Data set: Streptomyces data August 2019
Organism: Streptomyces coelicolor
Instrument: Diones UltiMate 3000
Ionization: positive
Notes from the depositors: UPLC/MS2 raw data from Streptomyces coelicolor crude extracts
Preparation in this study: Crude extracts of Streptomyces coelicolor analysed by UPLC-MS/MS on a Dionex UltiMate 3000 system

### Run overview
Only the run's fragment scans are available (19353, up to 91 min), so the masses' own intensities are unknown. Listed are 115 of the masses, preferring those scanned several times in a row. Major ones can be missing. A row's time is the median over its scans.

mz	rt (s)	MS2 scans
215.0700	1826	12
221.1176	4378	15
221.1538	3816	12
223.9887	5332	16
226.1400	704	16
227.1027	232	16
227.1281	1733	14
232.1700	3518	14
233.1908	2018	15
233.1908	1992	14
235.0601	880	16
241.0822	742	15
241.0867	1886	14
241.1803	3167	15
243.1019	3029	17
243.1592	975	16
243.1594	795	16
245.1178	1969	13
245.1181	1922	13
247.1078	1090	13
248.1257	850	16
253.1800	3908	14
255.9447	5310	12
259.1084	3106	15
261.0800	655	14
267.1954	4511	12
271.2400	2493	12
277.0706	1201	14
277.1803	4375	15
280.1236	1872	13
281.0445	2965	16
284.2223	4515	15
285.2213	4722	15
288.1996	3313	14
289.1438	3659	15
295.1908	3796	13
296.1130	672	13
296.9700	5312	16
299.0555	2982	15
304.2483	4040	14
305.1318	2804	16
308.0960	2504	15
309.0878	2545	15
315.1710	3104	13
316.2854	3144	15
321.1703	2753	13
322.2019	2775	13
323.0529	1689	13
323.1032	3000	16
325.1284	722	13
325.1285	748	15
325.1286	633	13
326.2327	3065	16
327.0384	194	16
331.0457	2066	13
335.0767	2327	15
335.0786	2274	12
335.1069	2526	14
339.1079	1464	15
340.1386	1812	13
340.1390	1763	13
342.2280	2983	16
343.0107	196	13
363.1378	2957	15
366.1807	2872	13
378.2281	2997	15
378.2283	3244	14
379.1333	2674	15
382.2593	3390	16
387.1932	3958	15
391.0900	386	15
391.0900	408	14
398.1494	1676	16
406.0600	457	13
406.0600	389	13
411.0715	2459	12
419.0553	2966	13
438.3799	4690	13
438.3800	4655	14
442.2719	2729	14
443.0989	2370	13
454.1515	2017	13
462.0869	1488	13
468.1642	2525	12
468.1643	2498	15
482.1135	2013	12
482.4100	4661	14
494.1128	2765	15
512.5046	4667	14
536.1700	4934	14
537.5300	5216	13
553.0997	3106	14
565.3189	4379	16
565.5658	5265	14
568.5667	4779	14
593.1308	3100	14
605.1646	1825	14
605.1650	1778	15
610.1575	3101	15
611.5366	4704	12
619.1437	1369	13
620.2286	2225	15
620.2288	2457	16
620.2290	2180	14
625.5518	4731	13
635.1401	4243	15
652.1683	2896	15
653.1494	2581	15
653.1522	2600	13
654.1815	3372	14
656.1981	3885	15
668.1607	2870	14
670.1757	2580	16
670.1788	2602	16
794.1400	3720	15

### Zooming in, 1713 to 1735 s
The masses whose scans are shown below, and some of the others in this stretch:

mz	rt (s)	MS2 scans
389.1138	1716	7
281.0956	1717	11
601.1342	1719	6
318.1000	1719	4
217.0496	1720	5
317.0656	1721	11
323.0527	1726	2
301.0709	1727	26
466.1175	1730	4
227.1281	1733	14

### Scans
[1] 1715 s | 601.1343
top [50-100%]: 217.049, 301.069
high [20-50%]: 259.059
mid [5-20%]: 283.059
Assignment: Ion formula C32H25O12+; adduct and structure open. (p = 0.94).
Peaks: 301.069 C16H13O6+; 283.059 C16H11O5+; 259.059 C14H11O5+; 217.049 C12H9O4+

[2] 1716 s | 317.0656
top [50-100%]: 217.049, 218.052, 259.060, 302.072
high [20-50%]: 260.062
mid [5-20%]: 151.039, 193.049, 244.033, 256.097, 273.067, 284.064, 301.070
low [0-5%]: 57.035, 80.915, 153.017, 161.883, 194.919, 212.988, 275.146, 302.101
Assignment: Best ion formula, uncertain: C16H13O7+. Much of the strong signal is not assigned to this ion.

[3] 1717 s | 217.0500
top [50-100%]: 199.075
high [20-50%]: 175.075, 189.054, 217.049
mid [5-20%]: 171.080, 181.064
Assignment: Ion formula C12H9O4+; adduct and structure open. Possibly formed in the source.

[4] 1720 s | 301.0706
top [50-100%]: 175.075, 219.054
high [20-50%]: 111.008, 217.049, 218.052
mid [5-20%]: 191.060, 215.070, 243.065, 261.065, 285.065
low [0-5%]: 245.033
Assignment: Best ion formula, uncertain: C16H13O6+. Much of the strong signal is not assigned to this ion.

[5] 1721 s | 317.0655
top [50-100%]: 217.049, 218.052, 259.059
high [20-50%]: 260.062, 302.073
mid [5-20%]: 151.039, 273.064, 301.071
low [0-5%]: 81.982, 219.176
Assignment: Best ion formula, uncertain: C16H13O7+. Much of the strong signal is not assigned to this ion.

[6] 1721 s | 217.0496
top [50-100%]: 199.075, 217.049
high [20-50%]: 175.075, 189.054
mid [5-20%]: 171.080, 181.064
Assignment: Ion formula C12H9O4+; adduct and structure open. Possibly formed in the source.

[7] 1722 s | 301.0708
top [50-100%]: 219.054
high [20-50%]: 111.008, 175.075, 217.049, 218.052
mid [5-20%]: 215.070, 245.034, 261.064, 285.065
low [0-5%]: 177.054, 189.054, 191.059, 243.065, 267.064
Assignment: Best ion formula, uncertain: C16H13O6+. Much of the strong signal is not assigned to this ion.

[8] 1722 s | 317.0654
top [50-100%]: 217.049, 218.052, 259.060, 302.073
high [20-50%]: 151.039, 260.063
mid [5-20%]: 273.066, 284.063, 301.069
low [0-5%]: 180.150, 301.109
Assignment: Best ion formula, uncertain: C16H13O7+. Much of the strong signal is not assigned to this ion.

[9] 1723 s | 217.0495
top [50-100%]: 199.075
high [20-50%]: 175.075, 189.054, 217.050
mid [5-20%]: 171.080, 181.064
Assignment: Best ion formula, uncertain: C12H9O4+. Possibly formed in the source. Much of the strong signal is not assigned to this ion.

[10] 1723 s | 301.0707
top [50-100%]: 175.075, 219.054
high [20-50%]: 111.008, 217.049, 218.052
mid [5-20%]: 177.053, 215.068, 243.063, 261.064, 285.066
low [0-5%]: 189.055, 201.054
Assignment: Best ion formula, uncertain: C16H13O6+. Much of the strong signal is not assigned to this ion.

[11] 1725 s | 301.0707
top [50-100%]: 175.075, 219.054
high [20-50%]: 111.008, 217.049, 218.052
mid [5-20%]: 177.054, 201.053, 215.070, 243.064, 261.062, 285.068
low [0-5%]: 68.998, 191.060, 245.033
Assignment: Best ion formula, uncertain: C16H13O6+.

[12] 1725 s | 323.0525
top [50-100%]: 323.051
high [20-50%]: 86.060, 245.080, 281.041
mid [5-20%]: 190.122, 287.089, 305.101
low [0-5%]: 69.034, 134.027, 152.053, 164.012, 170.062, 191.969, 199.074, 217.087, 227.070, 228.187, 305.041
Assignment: Ion formula C16H12NaO6+; adduct and structure open. Another ion of the same compound would help confirm this.

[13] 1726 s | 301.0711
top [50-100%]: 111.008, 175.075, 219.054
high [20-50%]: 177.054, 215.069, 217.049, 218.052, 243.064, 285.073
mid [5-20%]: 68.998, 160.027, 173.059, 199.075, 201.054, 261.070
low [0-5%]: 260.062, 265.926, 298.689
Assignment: Ion formula C16H13O6+; adduct and structure open.

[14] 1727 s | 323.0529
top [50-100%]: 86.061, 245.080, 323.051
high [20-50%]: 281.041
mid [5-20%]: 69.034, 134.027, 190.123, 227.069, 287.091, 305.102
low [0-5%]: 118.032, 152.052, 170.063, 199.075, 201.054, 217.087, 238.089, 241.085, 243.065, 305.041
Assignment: Ion formula C16H12NaO6+; adduct and structure open. Another ion of the same compound would help confirm this. Much of the strong signal is not assigned to this ion.

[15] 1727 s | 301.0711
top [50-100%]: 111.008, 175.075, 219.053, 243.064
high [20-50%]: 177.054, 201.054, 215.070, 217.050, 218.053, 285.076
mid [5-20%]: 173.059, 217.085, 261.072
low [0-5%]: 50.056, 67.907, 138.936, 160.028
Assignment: Ion formula C16H13O6+; adduct and structure open. (p = 0.96).
Peaks: 243.064 C14H11O4+ loss of C2H2O2; 217.085 C13H13O3+ loss of C3O3; 217.050 C12H9O4+ loss of C4H4O2; 215.070 C13H11O3+ loss of C3H2O3; 201.054 C12H9O3+ loss of C4H4O3; 177.054 C10H9O3+ loss of C6H4O3; 173.059 C11H9O2+ loss of C5H4O4; 111.008 C5H3O3+ loss of C11H10O3

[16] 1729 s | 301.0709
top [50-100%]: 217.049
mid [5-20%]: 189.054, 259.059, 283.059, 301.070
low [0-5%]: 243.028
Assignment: Ion formula C16H13O6+; adduct and structure open. (p = 1.00).
Peaks: 301.070 C16H13O6+ precursor; 283.059 C16H11O5+ loss of H2O; 259.059 C14H11O5+ loss of C2H2O; 217.049 C12H9O4+ loss of C4H4O2; 189.054 C11H9O3+ loss of C5H4O3

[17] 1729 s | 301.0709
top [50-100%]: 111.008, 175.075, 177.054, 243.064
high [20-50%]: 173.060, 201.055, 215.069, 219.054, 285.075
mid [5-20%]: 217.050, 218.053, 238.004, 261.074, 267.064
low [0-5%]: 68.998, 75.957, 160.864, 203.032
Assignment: Ion formula C16H13O6+; adduct and structure open. (p = 0.96).
Peaks: 243.064 C14H11O4+ loss of C2H2O2; 217.050 C12H9O4+ loss of C4H4O2; 215.069 C13H11O3+ loss of C3H2O3; 203.032 C11H7O4+ loss of C5H6O2; 201.055 C12H9O3+ loss of C4H4O3; 177.054 C10H9O3+ loss of C6H4O3; 173.060 C11H9O2+ loss of C5H4O4; 111.008 C5H3O3+ loss of C11H10O3; 68.998 C3HO2+

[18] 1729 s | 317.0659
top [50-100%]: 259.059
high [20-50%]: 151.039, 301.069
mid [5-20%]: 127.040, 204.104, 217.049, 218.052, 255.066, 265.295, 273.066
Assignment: Ion formula C16H13O7+; adduct and structure open. (p = 1.00).
Peaks: 259.059 C14H11O5+ loss of C2H2O2; 255.066 C15H11O4+ loss of CH2O3; 217.049 C12H9O4+ loss of C4H4O3; 151.039 C8H7O3+ loss of C8H6O4

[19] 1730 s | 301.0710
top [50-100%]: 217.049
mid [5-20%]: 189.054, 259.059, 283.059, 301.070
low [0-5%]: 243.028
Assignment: Ion formula C16H13O6+; adduct and structure open. (p = 1.00).
Peaks: 301.070 C16H13O6+ precursor; 283.059 C16H11O5+ loss of H2O; 259.059 C14H11O5+ loss of C2H2O; 217.049 C12H9O4+ loss of C4H4O2; 189.054 C11H9O3+ loss of C5H4O3

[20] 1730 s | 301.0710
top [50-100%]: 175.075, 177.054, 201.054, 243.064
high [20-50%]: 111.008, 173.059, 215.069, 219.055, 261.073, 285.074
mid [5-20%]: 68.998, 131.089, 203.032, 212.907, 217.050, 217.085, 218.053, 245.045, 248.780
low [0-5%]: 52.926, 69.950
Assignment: Ion formula C16H13O6+; adduct and structure open. (p = 0.96).
Peaks: 245.045 C13H9O5+ loss of C3H4O; 243.064 C14H11O4+ loss of C2H2O2; 217.085 C13H13O3+ loss of C3O3; 217.050 C12H9O4+ loss of C4H4O2; 215.069 C13H11O3+ loss of C3H2O3; 201.054 C12H9O3+ loss of C4H4O3; 177.054 C10H9O3+ loss of C6H4O3; 173.059 C11H9O2+ loss of C5H4O4; 111.008 C5H3O3+ loss of C11H10O3; 68.998 C3HO2+

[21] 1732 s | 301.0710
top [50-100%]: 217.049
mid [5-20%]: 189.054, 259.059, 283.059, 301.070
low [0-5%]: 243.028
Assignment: Ion formula C16H13O6+; adduct and structure open. (p = 1.00).
Peaks: 301.070 C16H13O6+ precursor; 283.059 C16H11O5+ loss of H2O; 259.059 C14H11O5+ loss of C2H2O; 243.028 C13H7O5+ loss of C3H6O; 217.049 C12H9O4+ loss of C4H4O2; 189.054 C11H9O3+ loss of C5H4O3

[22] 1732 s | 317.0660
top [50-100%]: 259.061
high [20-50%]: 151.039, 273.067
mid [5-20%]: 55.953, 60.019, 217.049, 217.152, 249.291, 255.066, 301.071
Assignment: Ion formula C16H13O7+; adduct and structure open. (p = 0.99).
Peaks: 259.061 C14H11O5+ loss of C2H2O2; 255.066 C15H11O4+ loss of CH2O3; 217.049 C12H9O4+ loss of C4H4O3; 151.039 C8H7O3+ loss of C8H6O4

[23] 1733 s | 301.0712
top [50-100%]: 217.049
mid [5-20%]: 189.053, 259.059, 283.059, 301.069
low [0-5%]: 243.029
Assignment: Ion formula C16H13O6+; adduct and structure open. (p = 1.00).
Peaks: 301.069 C16H13O6+ precursor; 283.059 C16H11O5+ loss of H2O; 259.059 C14H11O5+ loss of C2H2O; 243.029 C13H7O5+ loss of C3H6O; 217.049 C12H9O4+ loss of C4H4O2; 189.053 C11H9O3+ loss of C5H4O3

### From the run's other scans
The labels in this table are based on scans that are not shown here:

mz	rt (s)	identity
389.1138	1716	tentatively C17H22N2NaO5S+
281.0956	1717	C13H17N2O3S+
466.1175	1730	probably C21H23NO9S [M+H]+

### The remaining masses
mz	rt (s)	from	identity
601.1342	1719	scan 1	C32H25O12+
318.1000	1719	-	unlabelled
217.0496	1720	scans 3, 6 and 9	probably C12H9O4+
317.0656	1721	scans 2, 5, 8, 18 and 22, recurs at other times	tentatively C16H13O7+ (the spectrum may be mixed) (perhaps background, or a peak's tail)
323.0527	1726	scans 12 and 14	probably C16H12NaO6+
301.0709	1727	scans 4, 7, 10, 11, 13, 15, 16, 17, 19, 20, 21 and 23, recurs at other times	tentatively C16H13O6+ (the spectrum may be mixed) (perhaps background, or a peak's tail)
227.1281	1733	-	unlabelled